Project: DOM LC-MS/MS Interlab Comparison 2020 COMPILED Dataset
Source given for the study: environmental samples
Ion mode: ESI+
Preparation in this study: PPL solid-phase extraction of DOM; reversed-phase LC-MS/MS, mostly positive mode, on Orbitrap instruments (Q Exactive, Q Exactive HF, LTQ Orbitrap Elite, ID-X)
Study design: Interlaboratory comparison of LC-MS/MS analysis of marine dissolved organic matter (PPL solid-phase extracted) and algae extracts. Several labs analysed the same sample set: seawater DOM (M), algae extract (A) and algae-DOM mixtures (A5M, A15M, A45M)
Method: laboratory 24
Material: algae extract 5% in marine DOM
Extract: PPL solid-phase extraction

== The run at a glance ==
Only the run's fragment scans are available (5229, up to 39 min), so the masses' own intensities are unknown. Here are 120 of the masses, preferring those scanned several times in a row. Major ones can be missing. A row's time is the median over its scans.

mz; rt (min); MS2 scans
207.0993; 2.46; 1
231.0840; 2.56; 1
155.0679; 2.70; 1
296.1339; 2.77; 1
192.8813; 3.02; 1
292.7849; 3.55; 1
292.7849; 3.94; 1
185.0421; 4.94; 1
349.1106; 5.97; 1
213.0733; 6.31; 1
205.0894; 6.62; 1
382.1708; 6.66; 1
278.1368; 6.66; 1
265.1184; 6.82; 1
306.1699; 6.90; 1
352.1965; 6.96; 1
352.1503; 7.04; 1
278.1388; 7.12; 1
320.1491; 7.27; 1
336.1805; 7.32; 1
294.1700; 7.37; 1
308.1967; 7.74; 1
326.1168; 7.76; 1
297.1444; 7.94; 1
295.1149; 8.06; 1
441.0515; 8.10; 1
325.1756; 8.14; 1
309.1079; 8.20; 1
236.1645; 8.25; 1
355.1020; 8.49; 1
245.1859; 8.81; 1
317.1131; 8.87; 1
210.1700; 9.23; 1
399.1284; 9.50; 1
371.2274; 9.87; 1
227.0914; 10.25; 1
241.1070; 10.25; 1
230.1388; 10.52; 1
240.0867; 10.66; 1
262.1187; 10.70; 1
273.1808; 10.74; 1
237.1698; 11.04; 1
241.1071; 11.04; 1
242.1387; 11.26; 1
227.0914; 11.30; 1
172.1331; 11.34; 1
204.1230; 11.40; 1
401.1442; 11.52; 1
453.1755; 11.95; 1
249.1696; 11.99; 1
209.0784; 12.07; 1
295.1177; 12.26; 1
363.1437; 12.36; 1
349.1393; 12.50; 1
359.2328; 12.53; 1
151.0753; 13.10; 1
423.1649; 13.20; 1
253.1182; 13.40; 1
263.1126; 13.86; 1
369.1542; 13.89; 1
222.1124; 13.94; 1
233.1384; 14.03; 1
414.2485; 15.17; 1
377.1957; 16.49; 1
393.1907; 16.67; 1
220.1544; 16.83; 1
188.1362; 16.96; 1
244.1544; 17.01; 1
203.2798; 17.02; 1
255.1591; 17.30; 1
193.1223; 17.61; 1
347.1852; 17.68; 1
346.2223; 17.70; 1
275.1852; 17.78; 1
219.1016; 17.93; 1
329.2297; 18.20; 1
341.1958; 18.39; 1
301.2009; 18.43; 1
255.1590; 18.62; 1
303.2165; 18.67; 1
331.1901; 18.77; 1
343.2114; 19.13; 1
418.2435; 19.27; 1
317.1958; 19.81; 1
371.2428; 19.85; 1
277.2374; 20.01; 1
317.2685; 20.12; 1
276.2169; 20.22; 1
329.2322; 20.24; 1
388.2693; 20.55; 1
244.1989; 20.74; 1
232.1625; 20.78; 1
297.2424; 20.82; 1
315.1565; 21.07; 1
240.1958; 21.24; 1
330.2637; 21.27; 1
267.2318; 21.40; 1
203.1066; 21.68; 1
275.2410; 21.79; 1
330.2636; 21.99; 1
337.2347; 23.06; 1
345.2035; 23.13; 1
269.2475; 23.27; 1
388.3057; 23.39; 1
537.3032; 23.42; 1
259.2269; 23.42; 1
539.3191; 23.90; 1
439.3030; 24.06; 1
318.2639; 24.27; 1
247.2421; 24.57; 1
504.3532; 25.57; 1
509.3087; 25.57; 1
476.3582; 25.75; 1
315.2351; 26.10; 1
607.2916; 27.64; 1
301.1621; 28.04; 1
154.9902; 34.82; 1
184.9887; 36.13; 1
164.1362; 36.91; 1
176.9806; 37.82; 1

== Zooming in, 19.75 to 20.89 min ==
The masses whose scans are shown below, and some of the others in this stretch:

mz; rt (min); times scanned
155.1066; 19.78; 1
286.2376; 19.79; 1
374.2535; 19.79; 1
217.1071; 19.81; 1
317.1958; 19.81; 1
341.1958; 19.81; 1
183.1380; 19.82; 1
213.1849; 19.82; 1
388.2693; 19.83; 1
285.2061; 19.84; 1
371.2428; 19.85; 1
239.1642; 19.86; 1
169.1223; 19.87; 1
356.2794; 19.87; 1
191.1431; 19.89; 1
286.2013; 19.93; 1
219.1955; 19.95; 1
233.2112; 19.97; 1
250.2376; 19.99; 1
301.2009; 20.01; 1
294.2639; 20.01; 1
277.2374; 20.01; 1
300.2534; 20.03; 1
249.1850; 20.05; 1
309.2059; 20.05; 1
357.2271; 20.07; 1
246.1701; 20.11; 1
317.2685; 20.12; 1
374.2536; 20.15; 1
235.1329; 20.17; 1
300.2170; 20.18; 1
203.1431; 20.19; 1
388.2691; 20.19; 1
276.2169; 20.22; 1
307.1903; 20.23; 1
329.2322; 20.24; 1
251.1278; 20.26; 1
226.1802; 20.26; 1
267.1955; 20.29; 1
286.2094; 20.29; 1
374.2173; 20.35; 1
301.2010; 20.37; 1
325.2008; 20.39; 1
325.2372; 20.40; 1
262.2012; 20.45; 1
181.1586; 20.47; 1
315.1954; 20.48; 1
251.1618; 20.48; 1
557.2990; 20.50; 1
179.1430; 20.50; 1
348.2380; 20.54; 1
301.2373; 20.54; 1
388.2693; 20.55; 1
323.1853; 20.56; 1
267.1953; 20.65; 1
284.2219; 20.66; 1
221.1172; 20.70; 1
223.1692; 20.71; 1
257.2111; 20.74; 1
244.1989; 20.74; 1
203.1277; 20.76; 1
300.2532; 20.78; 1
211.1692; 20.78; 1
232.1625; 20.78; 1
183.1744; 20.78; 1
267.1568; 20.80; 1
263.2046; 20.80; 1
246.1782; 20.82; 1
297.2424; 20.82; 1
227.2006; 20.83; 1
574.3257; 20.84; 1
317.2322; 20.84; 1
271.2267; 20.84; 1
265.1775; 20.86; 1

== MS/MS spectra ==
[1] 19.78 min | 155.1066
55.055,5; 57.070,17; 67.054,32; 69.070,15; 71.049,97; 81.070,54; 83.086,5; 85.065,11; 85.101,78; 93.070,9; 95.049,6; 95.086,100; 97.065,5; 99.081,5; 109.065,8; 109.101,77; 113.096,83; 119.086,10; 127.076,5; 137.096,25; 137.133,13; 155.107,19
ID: Composition C9H15O2+; not identified further. Estimated probability 1.00.
Peak assignments: 55.055 C4H7+; 57.070 C4H9+ loss of C5H6O2; 67.054 C5H7+ loss of C4H8O2; 69.070 C5H9+ loss of C4H6O2; 71.049 C4H7O+ loss of C5H8O; 81.070 C6H9+ loss of C3H6O2; 83.086 C6H11+ loss of C3H4O2; 85.065 C5H9O+ loss of C4H6O; 85.101 C6H13+ loss of C3H2O2; 93.070 C7H9+ loss of C2H6O2; 95.049 C6H7O+ loss of C3H8O; 95.086 C7H11+ loss of C2H4O2; 97.065 C6H9O+ loss of C3H6O; 99.081 C6H11O+ loss of C3H4O; 109.065 C7H9O+ loss of C2H6O; 109.101 C8H13+ loss of CH2O2; 113.096 C7H13O+ loss of C2H2O; 119.086 C9H11+ loss of 2 H2O; 127.076 C7H11O2+ loss of C2H4; 137.096 C9H13O+ loss of H2O; 155.107 C9H15O2+ precursor

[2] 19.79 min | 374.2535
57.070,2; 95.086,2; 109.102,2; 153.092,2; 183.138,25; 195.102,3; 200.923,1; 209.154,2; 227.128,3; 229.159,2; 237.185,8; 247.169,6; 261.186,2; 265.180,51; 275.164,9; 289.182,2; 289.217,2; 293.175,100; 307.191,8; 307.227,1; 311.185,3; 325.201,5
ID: Likely formula C19H32O6 ([M+NH4]+, ion C19H36NO6+). Estimated probability 0.99.
Ranked candidates for C19H32O6 [M+NH4]+: CCCCCCCCCCC(C(=O)OC)C1(C(=O)OC)CCC(=O)O1 0.11; dimethyl 6,12-dioxoheptadecanedioate, COC(=O)CCCCC(=O)CCCCCC(=O)CCCCC(=O)OC 0.07; none of these 0.82
Peak assignments: 183.138 C11H19O2+; 237.185 C15H25O2+; 247.169 C16H23O2+; 265.180 C16H25O3+; 275.164 C17H23O3+; 293.175 C17H25O4+; 307.191 C18H27O4+; 325.201 C18H29O5+

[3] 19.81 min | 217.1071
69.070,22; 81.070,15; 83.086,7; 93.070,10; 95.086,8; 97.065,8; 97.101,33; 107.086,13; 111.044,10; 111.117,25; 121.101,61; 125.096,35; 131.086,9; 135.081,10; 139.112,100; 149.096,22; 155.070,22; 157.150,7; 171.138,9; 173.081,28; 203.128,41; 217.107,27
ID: Composition C10H17O5+; not identified further. Estimated probability 0.97.
Peak assignments: 69.070 C5H9+; 81.070 C6H9+; 83.086 C6H11+; 93.070 C7H9+; 95.086 C7H11+; 97.065 C6H9O+; 97.101 C7H13+; 107.086 C8H11+; 111.044 C6H7O2+; 111.117 C8H15+; 121.101 C9H13+ loss of CH4O5; 125.096 C8H13O+ loss of C2H4O4; 135.081 C9H11O+; 139.112 C9H15O+ loss of CH2O4; 155.070 C8H11O3+ loss of C2H6O2; 173.081 C8H13O4+ loss of C2H4O; 217.107 C10H17O5+ precursor

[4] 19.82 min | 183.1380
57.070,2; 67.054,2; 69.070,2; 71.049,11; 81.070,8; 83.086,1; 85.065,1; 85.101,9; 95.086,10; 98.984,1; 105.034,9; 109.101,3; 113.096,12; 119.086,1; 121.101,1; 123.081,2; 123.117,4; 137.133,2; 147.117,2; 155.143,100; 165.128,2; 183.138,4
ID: Composition C11H19O2+; not identified further. Possibly formed in the source. Estimated probability 1.00.
Peak assignments: 71.049 C4H7O+; 81.070 C6H9+; 85.101 C6H13+ loss of C5H6O2; 95.086 C7H11+ loss of C4H8O2; 113.096 C7H13O+ loss of C4H6O; 155.143 C10H19O+ loss of CO; 183.138 C11H19O2+ precursor

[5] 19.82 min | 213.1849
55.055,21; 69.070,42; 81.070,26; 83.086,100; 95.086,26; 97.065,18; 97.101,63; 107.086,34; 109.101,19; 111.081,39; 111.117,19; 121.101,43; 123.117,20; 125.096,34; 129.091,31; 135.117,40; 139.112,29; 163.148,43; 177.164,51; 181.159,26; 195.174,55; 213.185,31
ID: Likely formula C13H24O2 ([M+H]+, ion C13H25O2+). Estimated probability 0.80.
Peak assignments: 55.055 C4H7+; 69.070 C5H9+; 81.070 C6H9+; 83.086 C6H11+; 95.086 C7H11+; 97.065 C6H9O+; 97.101 C7H13+; 107.086 C8H11+; 109.101 C8H13+; 111.081 C7H11O+; 111.117 C8H15+; 123.117 C9H15+ loss of C4H10O2; 125.096 C8H13O+ loss of C5H12O; 129.091 C7H13O2+ loss of C6H12; 135.117 C10H15+; 139.112 C9H15O+ loss of C4H10O; 163.148 C12H19+; 177.164 C13H21+ loss of 2 H2O; 181.159 C12H21O+ loss of CH4O; 195.174 C13H23O+ loss of H2O; 213.185 C13H25O2+ precursor

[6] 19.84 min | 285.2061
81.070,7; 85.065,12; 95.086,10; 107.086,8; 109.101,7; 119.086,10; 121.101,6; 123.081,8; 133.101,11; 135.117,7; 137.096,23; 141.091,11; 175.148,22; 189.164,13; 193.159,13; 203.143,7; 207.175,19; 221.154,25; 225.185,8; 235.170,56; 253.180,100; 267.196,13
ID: Likely formula C16H28O4 ([M+H]+, ion C16H29O4+). Estimated probability 0.86.
Peak assignments: 81.070 C6H9+; 85.065 C5H9O+; 95.086 C7H11+; 107.086 C8H11+; 109.101 C8H13+; 119.086 C9H11+; 121.101 C9H13+; 123.081 C8H11O+; 133.101 C10H13+; 135.117 C10H15+; 137.096 C9H13O+; 141.091 C8H13O2+; 175.148 C13H19+; 189.164 C14H21+; 193.159 C13H21O+ loss of C3H8O3; 203.143 C14H19O+; 207.175 C14H23O+ loss of C2H6O3; 221.154 C14H21O2+; 225.185 C14H25O2+ loss of C2H4O2; 235.170 C15H23O2+; 253.180 C15H25O3+ loss of CH4O; 267.196 C16H27O3+ loss of H2O

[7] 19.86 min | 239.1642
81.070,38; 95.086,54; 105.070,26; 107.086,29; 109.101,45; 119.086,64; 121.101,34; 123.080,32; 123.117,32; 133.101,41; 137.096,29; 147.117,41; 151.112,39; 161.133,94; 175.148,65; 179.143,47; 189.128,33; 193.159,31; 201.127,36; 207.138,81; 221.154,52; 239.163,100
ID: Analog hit: Methyl jasmonate | CCC=CCC1C(=O)CCC1CC(=O)OC | [M+H]+ | delta +14.0157 | +CH2. (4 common, 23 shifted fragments) That gives C14H22O3 ([M+H]+). The scaffold is a hypothesis.
Peak assignments: 81.070 C6H9+; 95.086 C7H11+; 105.070 C8H9+; 107.086 C8H11+; 109.101 C8H13+; 119.086 C9H11+; 121.101 C9H13+; 123.080 C8H11O+; 123.117 C9H15+; 133.101 C10H13+; 137.096 C9H13O+; 147.117 C11H15+ loss of C3H8O3; 151.112 C10H15O+ loss of C4H8O2; 161.133 C12H17+ loss of C2H6O3; 175.148 C13H19+ loss of CH2O2 + H2O; 179.143 C12H19O+ loss of C2H4O2; 189.128 C13H17O+; 207.138 C13H19O2+ loss of CH4O; 221.154 C14H21O2+ loss of H2O; 239.163 C14H23O3+ precursor

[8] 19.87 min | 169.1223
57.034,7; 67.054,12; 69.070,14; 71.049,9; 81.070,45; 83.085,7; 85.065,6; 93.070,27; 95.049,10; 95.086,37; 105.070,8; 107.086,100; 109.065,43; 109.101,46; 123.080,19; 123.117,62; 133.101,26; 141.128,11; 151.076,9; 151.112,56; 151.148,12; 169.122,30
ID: Composition C10H17O2+; not identified further. Estimated probability 1.00.
Peak assignments: 57.034 C3H5O+; 67.054 C5H7+; 69.070 C5H9+; 71.049 C4H7O+ loss of C6H10O; 81.070 C6H9+ loss of C4H8O2; 83.085 C6H11+ loss of C4H6O2; 85.065 C5H9O+ loss of C5H8O; 93.070 C7H9+ loss of C3H8O2; 95.049 C6H7O+ loss of C4H10O; 95.086 C7H11+ loss of C3H6O2; 105.070 C8H9+; 107.086 C8H11+ loss of C2H6O2; 109.065 C7H9O+ loss of C3H8O; 109.101 C8H13+ loss of C2H4O2; 123.080 C8H11O+ loss of C2H6O; 123.117 C9H15+ loss of CH2O2; 133.101 C10H13+ loss of 2 H2O; 141.128 C9H17O+ loss of CO; 151.112 C10H15O+ loss of H2O; 169.122 C10H17O2+ precursor

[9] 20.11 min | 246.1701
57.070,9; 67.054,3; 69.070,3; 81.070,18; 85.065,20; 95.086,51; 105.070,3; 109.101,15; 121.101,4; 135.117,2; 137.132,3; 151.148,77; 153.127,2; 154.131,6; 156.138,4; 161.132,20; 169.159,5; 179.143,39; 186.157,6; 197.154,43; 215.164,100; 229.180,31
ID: Best ion formula, uncertain: C12H24NO4+.

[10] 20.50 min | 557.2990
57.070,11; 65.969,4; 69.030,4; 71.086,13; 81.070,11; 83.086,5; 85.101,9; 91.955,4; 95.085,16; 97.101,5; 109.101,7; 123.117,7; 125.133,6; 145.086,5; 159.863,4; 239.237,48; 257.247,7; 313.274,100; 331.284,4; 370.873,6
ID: Likely the lipid SQMG 16:0 (C25H48O11S, [M+H]+). Estimated probability 0.74.
Peak assignments: 57.070 C4H9+; 71.086 C5H11+; 81.070 C6H9+; 83.086 C6H11+; 85.101 C6H13+; 95.085 C7H11+; 97.101 C7H13+; 109.101 C8H13+; 123.117 C9H15+; 125.133 C9H17+; 145.086 C7H13O3+; 239.237 C16H31O+; 257.247 C16H33O2+; 313.274 C19H37O3+; 331.284 C19H39O4+

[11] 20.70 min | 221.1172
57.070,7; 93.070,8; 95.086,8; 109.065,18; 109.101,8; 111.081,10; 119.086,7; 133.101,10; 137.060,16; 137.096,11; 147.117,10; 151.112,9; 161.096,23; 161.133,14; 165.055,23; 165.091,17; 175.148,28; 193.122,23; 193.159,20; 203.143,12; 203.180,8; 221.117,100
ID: Best ion formula, uncertain: C13H17O3+. Estimated probability 0.61.
Peak assignments: 57.070 C4H9+; 93.070 C7H9+; 95.086 C7H11+; 109.065 C7H9O+; 109.101 C8H13+; 111.081 C7H11O+; 119.086 C9H11+; 133.101 C10H13+ loss of C3H4O3; 137.060 C8H9O2+ loss of C5H8O; 137.096 C9H13O+ loss of C4H4O2; 147.117 C11H15+ loss of C2H2O3; 151.112 C10H15O+ loss of C3H2O2; 161.096 C11H13O+ loss of C2H4O2; 165.055 C9H9O3+ loss of C4H8; 165.091 C10H13O2+ loss of C3H4O; 193.122 C12H17O2+ loss of CO; 221.117 C13H17O3+ precursor

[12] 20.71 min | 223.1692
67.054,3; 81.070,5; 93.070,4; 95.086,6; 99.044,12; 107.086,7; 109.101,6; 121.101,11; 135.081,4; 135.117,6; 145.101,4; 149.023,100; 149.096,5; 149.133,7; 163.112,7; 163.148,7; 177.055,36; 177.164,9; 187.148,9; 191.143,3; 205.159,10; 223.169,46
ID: Composition C14H23O2+; not identified further. Much of the strong signal is not assigned to this ion.

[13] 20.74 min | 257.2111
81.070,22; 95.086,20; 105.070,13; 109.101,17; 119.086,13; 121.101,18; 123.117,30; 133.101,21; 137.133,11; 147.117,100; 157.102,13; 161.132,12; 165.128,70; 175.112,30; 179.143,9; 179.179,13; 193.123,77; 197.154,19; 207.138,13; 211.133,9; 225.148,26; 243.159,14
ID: Likely formula C15H28O3 ([M+H]+, ion C15H29O3+). Much of the strong signal is not assigned to this ion.

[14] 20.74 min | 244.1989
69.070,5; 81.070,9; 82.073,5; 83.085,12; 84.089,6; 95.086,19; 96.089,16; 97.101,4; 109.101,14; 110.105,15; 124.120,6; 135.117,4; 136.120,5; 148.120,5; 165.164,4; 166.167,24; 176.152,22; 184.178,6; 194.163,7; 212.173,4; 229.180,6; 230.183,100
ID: Best ion formula, uncertain: C14H27O3+. The selected precursor is its M+1 isotope peak.

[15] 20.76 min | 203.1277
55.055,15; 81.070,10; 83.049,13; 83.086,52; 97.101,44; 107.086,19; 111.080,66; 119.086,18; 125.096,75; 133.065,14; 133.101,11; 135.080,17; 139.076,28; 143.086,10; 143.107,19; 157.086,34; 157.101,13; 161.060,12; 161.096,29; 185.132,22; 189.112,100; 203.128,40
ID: [M+H]+ of C10H18O4; probably Sebacic acid, O=C(O)CCCCCCCCC(=O)O or a near isomer. Estimated probability 0.70.
Ranked candidates for C10H18O4 [M+H]+: Sebacic acid, O=C(O)CCCCCCCCC(=O)O 0.18; COC(=O)CCCCCCCC(=O)O 0.05; none of these 0.77
Peak assignments: 55.055 C4H7+; 81.070 C6H9+; 83.049 C5H7O+; 83.086 C6H11+; 97.101 C7H13+; 107.086 C8H11+; 111.080 C7H11O+ loss of C3H8O3; 119.086 C9H11+; 125.096 C8H13O+ loss of C2H6O3; 133.065 C9H9O+; 135.080 C9H11O+; 139.076 C8H11O2+; 143.107 C8H15O2+ loss of C2H4O2; 157.086 C8H13O3+ loss of C2H6O; 189.112 C9H17O4+ loss of CH2; 203.128 C10H19O4+ precursor

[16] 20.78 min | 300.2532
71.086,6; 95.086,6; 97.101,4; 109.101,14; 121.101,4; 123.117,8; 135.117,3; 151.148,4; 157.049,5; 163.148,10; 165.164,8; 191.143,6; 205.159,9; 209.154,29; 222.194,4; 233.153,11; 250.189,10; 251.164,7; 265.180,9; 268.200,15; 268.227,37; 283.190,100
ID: Best ion formula, uncertain: C17H34NO3+. Much of the strong signal is not assigned to this ion.

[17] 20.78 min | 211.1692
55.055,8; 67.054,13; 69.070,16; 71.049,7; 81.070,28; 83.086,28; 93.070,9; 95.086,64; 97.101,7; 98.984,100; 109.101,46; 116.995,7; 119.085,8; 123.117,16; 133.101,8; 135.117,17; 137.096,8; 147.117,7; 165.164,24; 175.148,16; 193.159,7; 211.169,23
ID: Composition C13H23O2+; not identified further. Estimated probability 1.00.
Peak assignments: 55.055 C4H7+; 67.054 C5H7+; 69.070 C5H9+; 71.049 C4H7O+; 81.070 C6H9+; 83.086 C6H11+; 93.070 C7H9+; 95.086 C7H11+; 97.101 C7H13+; 109.101 C8H13+; 123.117 C9H15+ loss of C4H8O2; 133.101 C10H13+; 135.117 C10H15+ loss of C3H8O2; 137.096 C9H13O+ loss of C4H10O; 147.117 C11H15+; 165.164 C12H21+ loss of CH2O2; 175.148 C13H19+ loss of 2 H2O; 193.159 C13H21O+ loss of H2O; 211.169 C13H23O2+ precursor

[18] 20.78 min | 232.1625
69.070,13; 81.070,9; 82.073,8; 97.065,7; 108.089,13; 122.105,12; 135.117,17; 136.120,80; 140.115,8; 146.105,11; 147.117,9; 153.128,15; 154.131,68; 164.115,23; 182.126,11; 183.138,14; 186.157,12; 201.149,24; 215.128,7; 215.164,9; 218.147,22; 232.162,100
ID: Composition C12H23O4+; not identified further. The selected precursor is its M+1 isotope peak.

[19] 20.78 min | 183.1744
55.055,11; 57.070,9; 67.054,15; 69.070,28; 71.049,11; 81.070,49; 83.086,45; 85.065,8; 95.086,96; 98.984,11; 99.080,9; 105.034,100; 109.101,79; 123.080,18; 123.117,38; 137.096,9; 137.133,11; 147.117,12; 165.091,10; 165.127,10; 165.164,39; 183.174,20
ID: Likely formula C12H22O ([M+H]+, ion C12H23O+). Estimated probability 1.00.
Peak assignments: 55.055 C4H7+; 57.070 C4H9+; 67.054 C5H7+; 69.070 C5H9+; 71.049 C4H7O+; 81.070 C6H9+; 83.086 C6H11+; 85.065 C5H9O+ loss of C7H14; 95.086 C7H11+ loss of C5H12O; 99.080 C6H11O+ loss of C6H12; 109.101 C8H13+ loss of C4H10O; 123.117 C9H15+ loss of C3H8O; 137.133 C10H17+ loss of C2H6O; 165.164 C12H21+ loss of H2O; 183.174 C12H23O+ precursor

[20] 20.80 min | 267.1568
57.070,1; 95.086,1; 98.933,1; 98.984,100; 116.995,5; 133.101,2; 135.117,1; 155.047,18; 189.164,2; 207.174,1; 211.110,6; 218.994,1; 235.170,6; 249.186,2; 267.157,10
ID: Best ion formula, uncertain: C13H24NaO4+. This ion alone may not settle the call. Estimated probability 0.84.

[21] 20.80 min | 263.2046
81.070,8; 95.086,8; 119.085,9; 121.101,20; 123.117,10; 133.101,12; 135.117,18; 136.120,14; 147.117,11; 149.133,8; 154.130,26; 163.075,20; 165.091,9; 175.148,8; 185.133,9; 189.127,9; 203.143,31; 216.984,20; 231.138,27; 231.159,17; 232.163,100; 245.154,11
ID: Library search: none. No formula scored well. Precursor loses CH5N to 232.163.

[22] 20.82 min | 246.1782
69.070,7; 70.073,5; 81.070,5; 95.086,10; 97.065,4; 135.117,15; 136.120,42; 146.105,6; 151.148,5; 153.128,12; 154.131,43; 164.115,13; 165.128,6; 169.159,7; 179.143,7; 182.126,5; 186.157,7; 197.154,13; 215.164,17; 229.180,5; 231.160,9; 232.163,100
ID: Best ion formula, uncertain: C13H25O4+. The selected precursor is its M+1 isotope peak.

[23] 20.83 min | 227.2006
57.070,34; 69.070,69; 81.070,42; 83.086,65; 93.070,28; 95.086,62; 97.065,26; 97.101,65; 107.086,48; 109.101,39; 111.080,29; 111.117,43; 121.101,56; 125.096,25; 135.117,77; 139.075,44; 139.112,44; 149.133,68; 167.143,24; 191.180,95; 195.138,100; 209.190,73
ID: Composition C14H27O2+; not identified further. Estimated probability 1.00.
Peak assignments: 57.070 C4H9+; 69.070 C5H9+; 81.070 C6H9+; 83.086 C6H11+; 93.070 C7H9+; 95.086 C7H11+; 97.065 C6H9O+; 97.101 C7H13+; 107.086 C8H11+; 109.101 C8H13+; 111.080 C7H11O+; 111.117 C8H15+; 121.101 C9H13+; 125.096 C8H13O+; 139.112 C9H15O+ loss of C5H12O; 149.133 C11H17+; 167.143 C11H19O+ loss of C3H8O; 191.180 C14H23+ loss of 2 H2O; 209.190 C14H25O+ loss of H2O

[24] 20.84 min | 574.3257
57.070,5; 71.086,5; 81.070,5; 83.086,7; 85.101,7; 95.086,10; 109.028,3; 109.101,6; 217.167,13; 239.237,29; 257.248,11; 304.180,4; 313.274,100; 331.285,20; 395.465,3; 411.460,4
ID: Tentatively the lipid SQMG 16:0 (C25H48O11S, [M+NH4]+). Estimated probability 0.58.
Peak assignments: 57.070 C4H9+; 71.086 C5H11+; 81.070 C6H9+; 83.086 C6H11+; 85.101 C6H13+; 95.086 C7H11+; 109.101 C8H13+; 239.237 C16H31O+; 257.248 C16H33O2+; 313.274 C19H37O3+; 331.285 C19H39O4+

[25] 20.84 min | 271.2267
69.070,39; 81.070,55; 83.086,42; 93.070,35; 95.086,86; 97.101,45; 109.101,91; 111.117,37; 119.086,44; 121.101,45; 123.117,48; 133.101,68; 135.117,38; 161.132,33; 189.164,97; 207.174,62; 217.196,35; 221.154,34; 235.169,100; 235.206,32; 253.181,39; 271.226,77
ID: Likely formula C16H30O3 ([M+H]+, ion C16H31O3+). Estimated probability 0.84.
Peak assignments: 69.070 C5H9+; 81.070 C6H9+; 83.086 C6H11+; 93.070 C7H9+; 95.086 C7H11+; 97.101 C7H13+; 109.101 C8H13+; 111.117 C8H15+; 119.086 C9H11+; 121.101 C9H13+; 123.117 C9H15+; 133.101 C10H13+; 135.117 C10H15+; 189.164 C14H21+; 207.174 C14H23O+; 217.196 C16H25+ loss of 3 H2O; 235.206 C16H27O+ loss of 2 H2O; 271.226 C16H31O3+ precursor

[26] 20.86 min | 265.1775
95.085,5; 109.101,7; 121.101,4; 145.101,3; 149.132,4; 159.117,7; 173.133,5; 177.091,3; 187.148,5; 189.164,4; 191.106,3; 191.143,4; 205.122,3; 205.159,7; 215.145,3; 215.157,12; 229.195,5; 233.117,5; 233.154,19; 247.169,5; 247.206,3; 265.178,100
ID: Best ion formula, uncertain: C14H26NaO3+. This scan alone may not settle the call. Estimated probability 0.77.
Peak assignments: 95.085 C7H11+; 109.101 C8H13+; 121.101 C9H13+; 145.101 C11H13+; 149.132 C11H17+; 159.117 C12H15+; 173.133 C13H17+; 187.148 C14H19+; 189.164 C14H21+; 191.143 C13H19O+; 205.159 C14H21O+; 265.178 C14H26NaO3+ precursor

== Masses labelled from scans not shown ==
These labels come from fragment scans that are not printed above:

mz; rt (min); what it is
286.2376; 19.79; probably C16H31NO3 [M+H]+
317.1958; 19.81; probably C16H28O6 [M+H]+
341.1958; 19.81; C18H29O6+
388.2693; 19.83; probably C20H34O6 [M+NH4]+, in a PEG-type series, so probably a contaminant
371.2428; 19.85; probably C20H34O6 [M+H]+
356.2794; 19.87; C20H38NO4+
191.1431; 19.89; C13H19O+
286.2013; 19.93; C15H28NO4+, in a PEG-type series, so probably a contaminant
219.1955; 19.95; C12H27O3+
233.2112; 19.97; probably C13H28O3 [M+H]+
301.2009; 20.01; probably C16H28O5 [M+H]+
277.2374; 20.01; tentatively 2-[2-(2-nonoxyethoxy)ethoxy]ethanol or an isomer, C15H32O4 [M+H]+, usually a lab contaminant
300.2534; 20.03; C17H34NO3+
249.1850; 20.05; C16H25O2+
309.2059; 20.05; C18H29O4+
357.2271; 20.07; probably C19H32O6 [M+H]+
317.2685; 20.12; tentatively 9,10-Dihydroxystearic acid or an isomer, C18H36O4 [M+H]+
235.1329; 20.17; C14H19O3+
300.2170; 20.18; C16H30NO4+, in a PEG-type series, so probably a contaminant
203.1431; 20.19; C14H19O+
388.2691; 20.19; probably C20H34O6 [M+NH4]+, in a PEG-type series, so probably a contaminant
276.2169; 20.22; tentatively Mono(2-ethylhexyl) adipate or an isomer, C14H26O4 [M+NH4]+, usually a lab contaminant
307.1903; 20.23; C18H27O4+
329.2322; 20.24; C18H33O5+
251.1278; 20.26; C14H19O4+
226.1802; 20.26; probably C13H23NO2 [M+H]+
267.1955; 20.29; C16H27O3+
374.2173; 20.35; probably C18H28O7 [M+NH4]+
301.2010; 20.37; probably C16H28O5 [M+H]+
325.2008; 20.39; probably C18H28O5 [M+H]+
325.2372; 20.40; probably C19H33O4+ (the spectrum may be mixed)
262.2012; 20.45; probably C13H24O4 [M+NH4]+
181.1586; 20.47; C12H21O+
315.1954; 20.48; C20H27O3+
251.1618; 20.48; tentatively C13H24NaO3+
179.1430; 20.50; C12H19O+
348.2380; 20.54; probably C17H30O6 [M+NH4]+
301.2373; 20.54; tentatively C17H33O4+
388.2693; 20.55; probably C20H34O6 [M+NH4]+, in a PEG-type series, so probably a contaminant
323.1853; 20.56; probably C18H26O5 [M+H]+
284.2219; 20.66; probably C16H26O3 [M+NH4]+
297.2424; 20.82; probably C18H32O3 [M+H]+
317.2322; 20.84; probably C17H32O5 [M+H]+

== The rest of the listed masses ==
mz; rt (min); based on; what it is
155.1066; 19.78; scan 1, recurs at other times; C9H15O2+ (perhaps background, or a peak's tail)
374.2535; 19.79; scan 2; probably C19H32O6 [M+NH4]+, in a PEG-type series, so probably a contaminant
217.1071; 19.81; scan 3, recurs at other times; C10H17O5+ (perhaps background, or a peak's tail)
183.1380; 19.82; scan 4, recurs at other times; C11H19O2+ (perhaps background, or a peak's tail)
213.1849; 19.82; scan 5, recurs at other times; probably C13H24O2 [M+H]+ (perhaps background, or a peak's tail)
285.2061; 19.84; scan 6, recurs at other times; probably C16H28O4 [M+H]+ (perhaps background, or a peak's tail)
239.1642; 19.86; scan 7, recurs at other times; probably C14H22O3 [M+H]+ (perhaps background, or a peak's tail)
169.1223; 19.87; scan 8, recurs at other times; C10H17O2+ (perhaps background, or a peak's tail)
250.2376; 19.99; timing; probably [M+NH4]+ of the molecule that gives 233.2112 (C13H28O3)
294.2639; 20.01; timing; probably [M+NH4]+ of the molecule that gives 277.2374 (tentatively 2-[2-(2-nonoxyethoxy)ethoxy]ethanol or an isomer), usually a lab contaminant
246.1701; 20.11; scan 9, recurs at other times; tentatively C12H24NO4+ (perhaps background, or a peak's tail)
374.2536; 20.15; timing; probably [M+NH4]+ of the molecule that gives 357.2271 (C19H32O6)
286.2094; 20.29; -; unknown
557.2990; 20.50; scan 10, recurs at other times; likely SQMG 16:0, C25H48O11S [M+H]+ (perhaps background, or a peak's tail)
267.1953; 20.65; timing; probably [M+H]+ of the molecule that gives 284.2219 (C16H26O3)
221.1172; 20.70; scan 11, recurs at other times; tentatively C13H17O3+ (perhaps background, or a peak's tail)
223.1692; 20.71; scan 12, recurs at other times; probably C14H23O2+ (the spectrum may be mixed) (perhaps background, or a peak's tail)
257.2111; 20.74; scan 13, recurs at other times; probably C15H28O3 [M+H]+ (the spectrum may be mixed) (perhaps background, or a peak's tail)
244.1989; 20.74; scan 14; perhaps an isotope peak of C14H27O3+
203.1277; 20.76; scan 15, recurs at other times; likely Sebacic acid or an isomer, C10H18O4 [M+H]+ (perhaps background, or a peak's tail)
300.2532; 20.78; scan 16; tentatively C17H34NO3+ (the spectrum may be mixed)
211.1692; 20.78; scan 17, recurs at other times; C13H23O2+ (perhaps background, or a peak's tail)
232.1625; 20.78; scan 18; perhaps an isotope peak of C12H23O4+
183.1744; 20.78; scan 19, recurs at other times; probably C12H22O [M+H]+ (perhaps background, or a peak's tail)
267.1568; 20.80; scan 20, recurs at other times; tentatively C13H24NaO4+ (perhaps background, or a peak's tail)
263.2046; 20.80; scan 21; unknown
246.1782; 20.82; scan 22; perhaps an isotope peak of C13H25O4+
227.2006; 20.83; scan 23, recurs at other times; C14H27O2+ (perhaps background, or a peak's tail)
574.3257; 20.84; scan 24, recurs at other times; tentatively SQMG 16:0, C25H48O11S [M+NH4]+ (perhaps background, or a peak's tail)
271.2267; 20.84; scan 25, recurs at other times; probably C16H30O3 [M+H]+ (perhaps background, or a peak's tail)
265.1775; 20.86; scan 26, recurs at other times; tentatively C14H26NaO3+ (perhaps background, or a peak's tail)

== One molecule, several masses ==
- At 19.97 min, 2 masses probably come from one molecule, C13H28O3: 233.2112 [M+H]+ and 250.2376 [M+NH4]+.
- At 20.01 min, 2 masses probably come from one molecule, tentatively 2-[2-(2-nonoxyethoxy)ethoxy]ethanol or an isomer (C15H32O4), usually a lab contaminant: 277.2374 [M+H]+ and 294.2639 [M+NH4]+.
- At 20.07 min, 2 masses probably come from one molecule, C19H32O6: 357.2271 [M+H]+ and 374.2536 [M+NH4]+.
- At 20.66 min, 2 masses probably come from one molecule, C16H26O3: 284.2219 [M+NH4]+ and 267.1953 [M+H]+.